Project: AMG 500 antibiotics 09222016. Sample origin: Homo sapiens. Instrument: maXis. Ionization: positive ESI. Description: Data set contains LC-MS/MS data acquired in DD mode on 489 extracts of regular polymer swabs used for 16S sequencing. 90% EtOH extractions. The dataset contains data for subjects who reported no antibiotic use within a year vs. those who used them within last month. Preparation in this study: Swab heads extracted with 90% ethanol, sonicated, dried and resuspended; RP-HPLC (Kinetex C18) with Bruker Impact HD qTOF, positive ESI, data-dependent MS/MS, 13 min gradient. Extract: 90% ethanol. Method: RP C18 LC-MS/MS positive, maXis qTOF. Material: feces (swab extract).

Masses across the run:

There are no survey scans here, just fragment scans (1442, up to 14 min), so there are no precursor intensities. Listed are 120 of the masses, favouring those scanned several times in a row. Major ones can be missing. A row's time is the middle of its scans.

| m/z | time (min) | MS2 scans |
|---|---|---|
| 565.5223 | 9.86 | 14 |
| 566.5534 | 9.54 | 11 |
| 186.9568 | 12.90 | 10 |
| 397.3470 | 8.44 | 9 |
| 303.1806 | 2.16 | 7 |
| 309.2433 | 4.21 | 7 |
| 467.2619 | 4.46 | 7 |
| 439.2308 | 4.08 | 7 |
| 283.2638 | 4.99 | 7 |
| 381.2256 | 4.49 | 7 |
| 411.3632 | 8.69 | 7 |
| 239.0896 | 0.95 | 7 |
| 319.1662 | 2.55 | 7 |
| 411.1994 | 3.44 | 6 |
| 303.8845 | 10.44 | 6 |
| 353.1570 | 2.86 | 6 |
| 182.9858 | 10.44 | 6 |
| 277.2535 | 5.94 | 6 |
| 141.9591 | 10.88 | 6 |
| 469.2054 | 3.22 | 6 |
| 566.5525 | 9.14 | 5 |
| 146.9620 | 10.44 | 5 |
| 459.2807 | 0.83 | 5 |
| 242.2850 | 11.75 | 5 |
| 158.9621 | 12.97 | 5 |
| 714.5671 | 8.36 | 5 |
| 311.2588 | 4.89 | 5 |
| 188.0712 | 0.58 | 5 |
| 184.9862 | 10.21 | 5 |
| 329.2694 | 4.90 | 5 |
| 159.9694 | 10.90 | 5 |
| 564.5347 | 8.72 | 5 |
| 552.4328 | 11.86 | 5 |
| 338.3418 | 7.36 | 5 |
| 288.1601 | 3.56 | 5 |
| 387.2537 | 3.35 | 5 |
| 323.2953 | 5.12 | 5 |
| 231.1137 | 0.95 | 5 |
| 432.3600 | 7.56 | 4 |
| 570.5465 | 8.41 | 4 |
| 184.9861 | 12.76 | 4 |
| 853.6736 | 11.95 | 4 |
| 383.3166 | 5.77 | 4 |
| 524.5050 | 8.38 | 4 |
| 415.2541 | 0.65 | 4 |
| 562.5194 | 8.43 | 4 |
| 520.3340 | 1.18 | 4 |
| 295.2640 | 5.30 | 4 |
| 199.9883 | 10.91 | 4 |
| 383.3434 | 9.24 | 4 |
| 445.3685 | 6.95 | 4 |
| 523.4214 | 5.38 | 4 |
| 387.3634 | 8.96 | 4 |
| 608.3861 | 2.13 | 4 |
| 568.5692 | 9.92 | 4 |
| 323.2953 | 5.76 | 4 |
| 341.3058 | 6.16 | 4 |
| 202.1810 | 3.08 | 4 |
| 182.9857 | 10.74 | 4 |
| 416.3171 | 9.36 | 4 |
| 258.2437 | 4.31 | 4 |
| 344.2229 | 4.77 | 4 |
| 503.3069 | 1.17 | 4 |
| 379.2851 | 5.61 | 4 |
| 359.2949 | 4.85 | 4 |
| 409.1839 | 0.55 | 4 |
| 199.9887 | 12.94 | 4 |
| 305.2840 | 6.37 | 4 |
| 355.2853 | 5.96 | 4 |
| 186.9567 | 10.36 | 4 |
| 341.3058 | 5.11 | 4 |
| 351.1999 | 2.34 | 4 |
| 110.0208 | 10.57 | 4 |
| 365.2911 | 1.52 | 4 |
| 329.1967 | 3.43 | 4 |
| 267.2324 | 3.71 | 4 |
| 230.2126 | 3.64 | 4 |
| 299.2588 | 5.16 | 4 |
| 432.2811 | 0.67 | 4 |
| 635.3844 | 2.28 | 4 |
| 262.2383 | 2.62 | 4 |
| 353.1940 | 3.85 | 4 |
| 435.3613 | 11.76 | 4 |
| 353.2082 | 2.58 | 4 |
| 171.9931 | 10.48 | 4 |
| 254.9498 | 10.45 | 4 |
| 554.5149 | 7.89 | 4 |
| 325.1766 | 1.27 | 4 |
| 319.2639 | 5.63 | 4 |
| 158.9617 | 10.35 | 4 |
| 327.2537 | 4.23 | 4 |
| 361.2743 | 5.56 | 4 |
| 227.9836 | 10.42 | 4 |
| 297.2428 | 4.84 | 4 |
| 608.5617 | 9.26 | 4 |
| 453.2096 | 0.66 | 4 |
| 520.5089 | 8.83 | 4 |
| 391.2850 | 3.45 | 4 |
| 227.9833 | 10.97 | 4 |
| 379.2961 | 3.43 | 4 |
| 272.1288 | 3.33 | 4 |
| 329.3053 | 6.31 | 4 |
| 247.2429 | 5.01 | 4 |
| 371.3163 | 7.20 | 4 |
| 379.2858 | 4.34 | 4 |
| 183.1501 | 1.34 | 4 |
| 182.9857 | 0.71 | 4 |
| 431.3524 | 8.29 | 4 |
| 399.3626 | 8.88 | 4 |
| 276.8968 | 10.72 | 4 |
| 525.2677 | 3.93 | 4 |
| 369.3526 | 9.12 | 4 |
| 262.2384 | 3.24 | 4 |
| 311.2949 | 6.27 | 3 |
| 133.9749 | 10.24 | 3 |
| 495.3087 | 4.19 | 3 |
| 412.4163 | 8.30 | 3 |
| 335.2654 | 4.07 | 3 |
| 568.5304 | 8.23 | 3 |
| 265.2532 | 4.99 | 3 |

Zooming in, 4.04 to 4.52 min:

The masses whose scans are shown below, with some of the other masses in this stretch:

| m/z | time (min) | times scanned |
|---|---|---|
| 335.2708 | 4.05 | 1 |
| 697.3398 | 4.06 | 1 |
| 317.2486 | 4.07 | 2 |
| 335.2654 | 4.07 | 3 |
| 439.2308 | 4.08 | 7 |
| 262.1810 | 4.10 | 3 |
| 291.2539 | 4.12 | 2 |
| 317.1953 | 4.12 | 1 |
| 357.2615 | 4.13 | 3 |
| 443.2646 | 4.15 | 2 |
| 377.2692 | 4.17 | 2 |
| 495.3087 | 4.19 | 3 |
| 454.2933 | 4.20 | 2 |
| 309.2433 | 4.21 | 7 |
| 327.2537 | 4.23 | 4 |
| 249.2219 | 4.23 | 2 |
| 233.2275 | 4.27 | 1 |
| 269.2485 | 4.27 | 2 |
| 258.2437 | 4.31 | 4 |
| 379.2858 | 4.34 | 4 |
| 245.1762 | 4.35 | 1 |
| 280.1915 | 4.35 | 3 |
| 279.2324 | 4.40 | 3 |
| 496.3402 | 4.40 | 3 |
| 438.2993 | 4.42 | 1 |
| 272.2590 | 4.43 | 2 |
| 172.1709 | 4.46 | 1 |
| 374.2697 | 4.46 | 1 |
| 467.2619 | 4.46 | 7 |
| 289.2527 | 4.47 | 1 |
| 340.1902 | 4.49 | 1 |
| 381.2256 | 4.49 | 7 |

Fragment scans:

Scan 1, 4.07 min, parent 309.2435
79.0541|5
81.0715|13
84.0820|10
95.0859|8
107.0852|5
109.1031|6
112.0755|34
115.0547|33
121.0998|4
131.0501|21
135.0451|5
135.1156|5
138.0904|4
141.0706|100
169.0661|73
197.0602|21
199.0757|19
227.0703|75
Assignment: The ion is C19H33O3+. This scan alone may not settle the call.

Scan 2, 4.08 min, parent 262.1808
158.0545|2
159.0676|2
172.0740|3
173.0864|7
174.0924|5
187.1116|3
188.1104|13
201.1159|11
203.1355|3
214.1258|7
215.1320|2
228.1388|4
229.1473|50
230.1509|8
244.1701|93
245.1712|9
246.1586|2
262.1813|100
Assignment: C16H24NO2+; most likely C16H23NO2 as [M+H]+. No structure assigned. Confidence 0.92.
Assigned peaks:
  262.1813 C16H24NO2+ (precursor)
  244.1701 C16H22NO+ loss of H2O
  229.1473 C15H19NO+•
  201.1159 C13H15NO+•
  174.0924 C11H12NO+ loss of C5H12O

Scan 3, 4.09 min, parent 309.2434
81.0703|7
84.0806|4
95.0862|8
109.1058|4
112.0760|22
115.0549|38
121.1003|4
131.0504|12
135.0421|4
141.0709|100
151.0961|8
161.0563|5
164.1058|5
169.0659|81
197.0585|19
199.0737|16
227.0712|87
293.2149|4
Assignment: The ion is C19H33O3+. This scan alone may not settle the call.

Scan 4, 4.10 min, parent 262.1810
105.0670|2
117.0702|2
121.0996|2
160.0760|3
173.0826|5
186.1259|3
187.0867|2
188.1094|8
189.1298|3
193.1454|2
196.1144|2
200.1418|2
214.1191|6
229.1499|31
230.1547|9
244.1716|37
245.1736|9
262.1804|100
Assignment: The ion is C16H24NO2+. This scan alone may not settle the call.

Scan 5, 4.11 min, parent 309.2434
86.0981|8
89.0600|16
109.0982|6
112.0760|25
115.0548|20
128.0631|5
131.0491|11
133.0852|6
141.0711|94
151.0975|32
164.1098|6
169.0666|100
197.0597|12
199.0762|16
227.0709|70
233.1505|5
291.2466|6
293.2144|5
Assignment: The ion is C19H33O3+. This scan alone may not settle the call. Some main peaks are unassigned, so the spectrum may be mixed.

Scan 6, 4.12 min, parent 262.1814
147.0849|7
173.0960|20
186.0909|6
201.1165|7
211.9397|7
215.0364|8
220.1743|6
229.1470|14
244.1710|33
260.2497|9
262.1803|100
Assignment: Tentative composition C16H24NO2+. Confidence 0.85.
Ranked candidates for C16H23NO2 [M+H]+:
  CC1=CC2CC(=O)C3CCCN4CCC(O)C2C34C1 10%
  Acrifoline, CC1CC23C4=CCCN2CCCC3C(O)CC4C1=O 4%
  none of these 86%
Assigned peaks:
  262.1803 C16H24NO2+ (precursor)
  244.1710 C16H22NO+ loss of H2O
  229.1470 C15H19NO+•
  201.1165 C13H15NO+•
  173.0960 C12H13O+ loss of C4H11NO

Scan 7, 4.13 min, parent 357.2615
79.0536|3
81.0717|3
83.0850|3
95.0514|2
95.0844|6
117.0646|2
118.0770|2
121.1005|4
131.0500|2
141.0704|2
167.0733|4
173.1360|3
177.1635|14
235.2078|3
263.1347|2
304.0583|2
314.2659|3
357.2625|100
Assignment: Tentative composition C18H38NaO5+. This ion alone may not settle the call.

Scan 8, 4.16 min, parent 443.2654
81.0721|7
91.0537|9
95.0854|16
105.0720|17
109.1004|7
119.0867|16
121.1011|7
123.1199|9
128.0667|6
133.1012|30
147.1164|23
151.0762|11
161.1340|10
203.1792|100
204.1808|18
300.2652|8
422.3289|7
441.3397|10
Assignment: Tentative composition C23H39O8+. Confidence 0.56.
Ranked candidates for C23H38O8 [M+H]+:
  Cochliobolin E, CC(=O)OCC1C2C(COC3OC(CO)C(O)C(O)C3O)=C(C)C1(C)CCC2C(C)C 11%
  none of these 89%
Assigned peaks:
  203.1792 C15H23+
  151.0762 C9H11O2+
  147.1164 C11H15+
  133.1012 C10H13+
  121.1011 C9H13+
  119.0867 C9H11+
  95.0854 C7H11+
  91.0537 C7H7+

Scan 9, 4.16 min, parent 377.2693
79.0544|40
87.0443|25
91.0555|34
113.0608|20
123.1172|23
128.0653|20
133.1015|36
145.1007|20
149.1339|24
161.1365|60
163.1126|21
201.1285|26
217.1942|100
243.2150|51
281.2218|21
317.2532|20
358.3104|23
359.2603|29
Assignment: The ion is C23H37O4+.

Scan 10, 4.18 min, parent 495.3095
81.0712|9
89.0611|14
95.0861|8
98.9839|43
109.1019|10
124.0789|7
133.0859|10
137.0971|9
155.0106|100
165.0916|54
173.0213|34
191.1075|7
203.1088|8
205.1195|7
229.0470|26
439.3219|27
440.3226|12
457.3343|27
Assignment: Tentative composition C24H48O8P+. Confidence 0.61.
Assigned peaks:
  439.3219 C22H48O6P+ loss of C2O2
  229.0470 C6H14O7P+
  191.1075 C12H15O2+
  173.0213 C3H10O6P+
  165.0916 C10H13O2+
  155.0106 C3H8O5P+
  137.0971 C9H13O+
  133.0859 C6H13O3+
  109.1019 C8H13+
  98.9839 H4O4P+
  95.0861 C7H11+

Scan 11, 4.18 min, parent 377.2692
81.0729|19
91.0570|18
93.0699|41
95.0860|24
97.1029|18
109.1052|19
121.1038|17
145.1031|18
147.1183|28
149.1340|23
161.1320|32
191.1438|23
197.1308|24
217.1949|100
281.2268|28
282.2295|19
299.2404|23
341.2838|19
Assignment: The ion is C23H37O4+.

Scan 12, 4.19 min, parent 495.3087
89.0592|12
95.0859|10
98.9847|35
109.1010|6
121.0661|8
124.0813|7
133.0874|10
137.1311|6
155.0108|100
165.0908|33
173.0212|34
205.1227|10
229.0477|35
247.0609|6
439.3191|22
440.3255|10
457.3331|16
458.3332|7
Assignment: A weak lead: LPG O-18:2, C24H47O8P, [M+H]+. Confidence 0.58.
Assigned peaks:
  439.3191 C22H48O6P+ loss of C2O2
  229.0477 C6H14O7P+
  205.1227 C13H17O2+
  173.0212 C3H10O6P+
  165.0908 C10H13O2+
  155.0108 C3H8O5P+
  121.0661 C8H9O+
  109.1010 C8H13+
  98.9847 H4O4P+
  95.0859 C7H11+
  89.0592 C4H9O2+

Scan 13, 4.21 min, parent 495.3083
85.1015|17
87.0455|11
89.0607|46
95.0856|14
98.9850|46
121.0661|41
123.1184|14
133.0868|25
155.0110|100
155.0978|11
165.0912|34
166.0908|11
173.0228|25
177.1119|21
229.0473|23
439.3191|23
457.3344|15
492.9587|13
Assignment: A weak lead: LPG O-18:2, C24H47O8P, [M+H]+. Confidence 0.58.
Assigned peaks:
  439.3191 C22H48O6P+ loss of C2O2
  229.0473 C6H14O7P+
  177.1119 C8H17O4+
  165.0912 C10H13O2+
  155.0110 C3H8O5P+
  133.0868 C6H13O3+
  121.0661 C8H9O+
  98.9850 H4O4P+
  95.0856 C7H11+
  89.0607 C4H9O2+
  85.1015 C6H13+

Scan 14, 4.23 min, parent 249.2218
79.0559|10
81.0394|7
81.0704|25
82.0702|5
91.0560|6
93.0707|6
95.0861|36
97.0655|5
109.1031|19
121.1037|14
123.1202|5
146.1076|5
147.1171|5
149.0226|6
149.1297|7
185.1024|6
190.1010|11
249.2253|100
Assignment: Small ions: 147.1171 C11H15+, 97.0655 C6H9O+, 95.0861 C7H11+, 93.0707 C7H9+, 81.0704 C6H9+. No confident formula. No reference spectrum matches.

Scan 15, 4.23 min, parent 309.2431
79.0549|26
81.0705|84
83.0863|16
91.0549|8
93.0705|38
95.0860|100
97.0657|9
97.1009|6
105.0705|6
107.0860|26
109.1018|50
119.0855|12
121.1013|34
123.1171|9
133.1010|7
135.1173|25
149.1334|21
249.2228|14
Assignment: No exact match. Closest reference: Avocadene 2-acetate, C=CCCCCCCCCCCCC(O)CC(CO)OC(C)=O ([M+H-H2O]+ 311.2581), shifted by -2.0157 (-H2). Ion formula C19H33O3+. The link is tentative.
Assigned peaks:
  249.2228 C17H29O+ loss of C2H4O2
  149.1334 C11H17+
  135.1173 C10H15+
  133.1010 C10H13+
  123.1171 C9H15+
  121.1013 C9H13+
  119.0855 C9H11+
  109.1018 C8H13+
  107.0860 C8H11+
  105.0705 C8H9+
  97.0657 C6H9O+
  95.0860 C7H11+
  93.0705 C7H9+
  91.0549 C7H7+
  83.0863 C6H11+
  81.0705 C6H9+
  79.0549 C6H7+

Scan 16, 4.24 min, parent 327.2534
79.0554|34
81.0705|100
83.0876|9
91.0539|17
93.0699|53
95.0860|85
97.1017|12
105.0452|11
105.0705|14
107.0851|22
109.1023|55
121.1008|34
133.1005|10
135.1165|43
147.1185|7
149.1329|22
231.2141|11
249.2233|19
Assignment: C19H35O4+; most likely C19H34O4 as [M+H]+. No structure assigned. Confidence 0.82. Likely class: Fatty Acyls.
Assigned peaks:
  249.2233 C17H29O+ loss of C2H6O3
  149.1329 C11H17+
  135.1165 C10H15+
  121.1008 C9H13+
  109.1023 C8H13+
  107.0851 C8H11+
  105.0705 C8H9+
  97.1017 C7H13+
  95.0860 C7H11+
  93.0699 C7H9+
  91.0539 C7H7+
  81.0705 C6H9+
  79.0554 C6H7+

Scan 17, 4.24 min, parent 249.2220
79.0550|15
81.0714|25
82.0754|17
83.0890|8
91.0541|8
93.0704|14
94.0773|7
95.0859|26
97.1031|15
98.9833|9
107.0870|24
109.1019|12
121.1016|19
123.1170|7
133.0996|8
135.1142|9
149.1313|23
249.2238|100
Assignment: The ion is C17H29O+. This scan alone may not settle the call.

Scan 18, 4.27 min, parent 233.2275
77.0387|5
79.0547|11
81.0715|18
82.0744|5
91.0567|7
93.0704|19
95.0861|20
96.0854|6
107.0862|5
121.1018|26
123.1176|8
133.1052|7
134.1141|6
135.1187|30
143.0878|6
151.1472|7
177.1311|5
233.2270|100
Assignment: The ion is C17H29+. This scan alone may not settle the call.

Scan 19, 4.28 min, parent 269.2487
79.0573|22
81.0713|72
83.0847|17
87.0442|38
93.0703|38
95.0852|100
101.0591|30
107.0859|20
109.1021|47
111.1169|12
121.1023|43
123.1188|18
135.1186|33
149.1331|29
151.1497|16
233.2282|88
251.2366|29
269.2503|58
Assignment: Mass differences fit 2 H2O to 233.2282. Small ions: 111.1169 C8H15+, 109.1021 C8H13+, 95.0852 C7H11+, 87.0442 C4H7O2+. No confident formula. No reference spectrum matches.

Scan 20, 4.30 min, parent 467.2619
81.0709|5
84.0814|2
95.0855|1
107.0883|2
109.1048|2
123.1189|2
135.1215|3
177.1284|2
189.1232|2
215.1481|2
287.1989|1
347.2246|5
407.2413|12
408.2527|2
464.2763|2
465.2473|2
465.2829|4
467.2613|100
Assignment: Mass differences fit C2H4O2 to 407.2413, C6H12O6 to 287.1989. Small ions: 95.0855 C7H11+, 84.0814 C5H10N+, 81.0709 C6H9+. No confident formula. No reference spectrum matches.

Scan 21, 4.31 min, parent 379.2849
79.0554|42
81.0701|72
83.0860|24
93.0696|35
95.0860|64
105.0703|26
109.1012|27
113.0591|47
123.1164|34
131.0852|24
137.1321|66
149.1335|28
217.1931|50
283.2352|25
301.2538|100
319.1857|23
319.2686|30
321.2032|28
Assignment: The ion is C23H39O4+. Confidence 0.97.
Assigned peaks:
  301.2538 C21H33O+ loss of C2H6O3
  149.1335 C11H17+
  137.1321 C10H17+
  131.0852 C10H11+
  123.1164 C9H15+
  113.0591 C6H9O2+
  109.1012 C8H13+
  105.0703 C8H9+
  95.0860 C7H11+
  93.0696 C7H9+
  83.0860 C6H11+
  81.0701 C6H9+
  79.0554 C6H7+

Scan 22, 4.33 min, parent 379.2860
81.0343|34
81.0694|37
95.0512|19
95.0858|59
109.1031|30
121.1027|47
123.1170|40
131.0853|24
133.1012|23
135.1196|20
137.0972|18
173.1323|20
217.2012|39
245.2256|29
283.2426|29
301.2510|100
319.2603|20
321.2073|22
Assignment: Tentative composition C23H39O4+.

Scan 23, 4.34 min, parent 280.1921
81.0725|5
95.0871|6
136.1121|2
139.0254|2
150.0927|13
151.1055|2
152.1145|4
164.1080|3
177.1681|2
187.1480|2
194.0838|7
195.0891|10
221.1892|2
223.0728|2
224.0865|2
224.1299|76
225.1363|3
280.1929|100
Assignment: C16H26NO3+; most likely C16H25NO3 as [M+H]+. No structure assigned. Confidence 0.80.
Assigned peaks:
  280.1929 C16H26NO3+ (precursor)
  224.1299 C12H18NO3+ loss of C4H8
  195.0891 C10H13NO3+•
  150.0927 C9H12NO+

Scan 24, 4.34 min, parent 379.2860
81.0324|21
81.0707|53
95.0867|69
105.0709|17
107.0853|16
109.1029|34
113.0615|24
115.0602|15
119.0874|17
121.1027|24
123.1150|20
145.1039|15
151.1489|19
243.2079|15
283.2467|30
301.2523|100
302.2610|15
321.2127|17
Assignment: Tentative composition C23H39O4+. Confidence 0.59.
Assigned peaks:
  302.2610 C21H34O+•
  301.2523 C21H33O+ loss of C2H6O3
  151.1489 C11H19+
  107.0853 C8H11+
  105.0709 C8H9+
  95.0867 C7H11+
  81.0707 C6H9+

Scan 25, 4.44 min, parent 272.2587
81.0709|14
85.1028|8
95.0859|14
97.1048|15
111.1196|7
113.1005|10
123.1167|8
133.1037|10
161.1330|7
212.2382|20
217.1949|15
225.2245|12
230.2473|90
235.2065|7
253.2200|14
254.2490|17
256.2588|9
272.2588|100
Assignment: The ion is C16H34NO2+. Confidence 0.99.
Assigned peaks:
  272.2588 C16H34NO2+ (precursor)
  254.2490 C16H32NO+ loss of H2O
  230.2473 C14H32NO+ loss of C2H2O
  212.2382 C14H30N+ loss of C2H4O2
  123.1167 C9H15+
  95.0859 C7H11+
  81.0709 C6H9+

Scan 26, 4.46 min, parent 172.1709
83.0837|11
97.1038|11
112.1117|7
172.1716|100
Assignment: Tentative composition C10H22NO+. May be an in-source fragment.

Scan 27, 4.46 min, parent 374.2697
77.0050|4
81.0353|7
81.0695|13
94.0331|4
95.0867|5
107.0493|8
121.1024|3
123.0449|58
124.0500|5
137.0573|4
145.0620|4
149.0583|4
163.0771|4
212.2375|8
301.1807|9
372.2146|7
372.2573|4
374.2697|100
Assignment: C23H36NO3+; most likely C23H35NO3 as [M+H]+. No structure assigned. Confidence 0.79.
Assigned peaks:
  374.2697 C23H36NO3+ (precursor)
  301.1807 C19H25O3+ loss of C4H11N
  212.2375 C14H30N+
  123.0449 C7H7O2+
  121.1024 C9H13+
  107.0493 C7H7O+
  95.0867 C7H11+
  81.0695 C6H9+

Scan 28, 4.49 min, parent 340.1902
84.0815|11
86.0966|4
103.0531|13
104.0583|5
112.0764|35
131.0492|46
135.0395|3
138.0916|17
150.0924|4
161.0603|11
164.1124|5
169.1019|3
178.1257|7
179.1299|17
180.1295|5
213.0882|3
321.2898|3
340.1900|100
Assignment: The ion is C21H26NO3+. Confidence 1.00.
Assigned peaks:
  340.1900 C21H26NO3+ (precursor)
  179.1299 C11H17NO+•
  169.1019 C13H13+
  161.0603 C10H9O2+
  150.0924 C9H12NO+
  138.0916 C8H12NO+
  131.0492 C9H7O+
  112.0764 C6H10NO+
  86.0966 C5H12N+
  84.0815 C5H10N+

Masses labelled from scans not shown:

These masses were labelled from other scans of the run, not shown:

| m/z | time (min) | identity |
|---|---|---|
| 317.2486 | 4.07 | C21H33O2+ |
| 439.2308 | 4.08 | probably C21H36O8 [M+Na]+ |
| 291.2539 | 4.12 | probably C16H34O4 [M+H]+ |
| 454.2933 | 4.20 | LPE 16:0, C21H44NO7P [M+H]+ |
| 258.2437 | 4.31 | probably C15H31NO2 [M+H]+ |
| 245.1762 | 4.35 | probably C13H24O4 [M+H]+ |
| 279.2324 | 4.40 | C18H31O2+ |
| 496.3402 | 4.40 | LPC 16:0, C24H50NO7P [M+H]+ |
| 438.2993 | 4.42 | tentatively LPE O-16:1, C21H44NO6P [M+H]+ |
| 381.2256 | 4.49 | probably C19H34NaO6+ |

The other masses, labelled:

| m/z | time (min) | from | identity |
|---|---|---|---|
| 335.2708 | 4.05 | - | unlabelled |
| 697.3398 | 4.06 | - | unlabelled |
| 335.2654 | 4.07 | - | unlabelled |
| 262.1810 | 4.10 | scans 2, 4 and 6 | probably C16H23NO2 [M+H]+ |
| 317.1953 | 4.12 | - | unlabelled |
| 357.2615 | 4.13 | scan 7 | tentatively C18H38NaO5+ |
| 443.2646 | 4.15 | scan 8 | tentatively C23H39O8+ |
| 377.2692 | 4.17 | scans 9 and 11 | probably C23H37O4+ |
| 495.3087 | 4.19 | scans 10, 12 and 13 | tentatively LPG O-18:2, C24H47O8P [M+H]+ |
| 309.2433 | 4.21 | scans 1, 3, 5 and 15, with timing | probably [M+H-H2O]+ of the molecule that gives 327.2537 (C19H34O4) |
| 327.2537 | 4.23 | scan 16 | probably C19H34O4 [M+H]+ |
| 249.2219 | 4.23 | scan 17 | probably C17H29O+ |
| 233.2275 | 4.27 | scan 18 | probably C17H29+ |
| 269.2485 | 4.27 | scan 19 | unlabelled |
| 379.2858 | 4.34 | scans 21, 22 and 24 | C23H39O4+ |
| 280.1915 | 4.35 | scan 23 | probably C16H25NO3 [M+H]+ |
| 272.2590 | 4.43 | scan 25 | C16H34NO2+ |
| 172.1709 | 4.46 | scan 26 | tentatively C10H22NO+ |
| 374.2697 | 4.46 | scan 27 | probably C23H35NO3 [M+H]+ |
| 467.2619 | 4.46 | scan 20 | unlabelled |
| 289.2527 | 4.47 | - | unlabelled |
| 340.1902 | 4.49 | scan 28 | C21H26NO3+ |

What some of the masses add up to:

- At 4.23 min, 2 masses probably come from one molecule, C19H34O4: 327.2537 [M+H]+ and 309.2433 [M+H-H2O]+.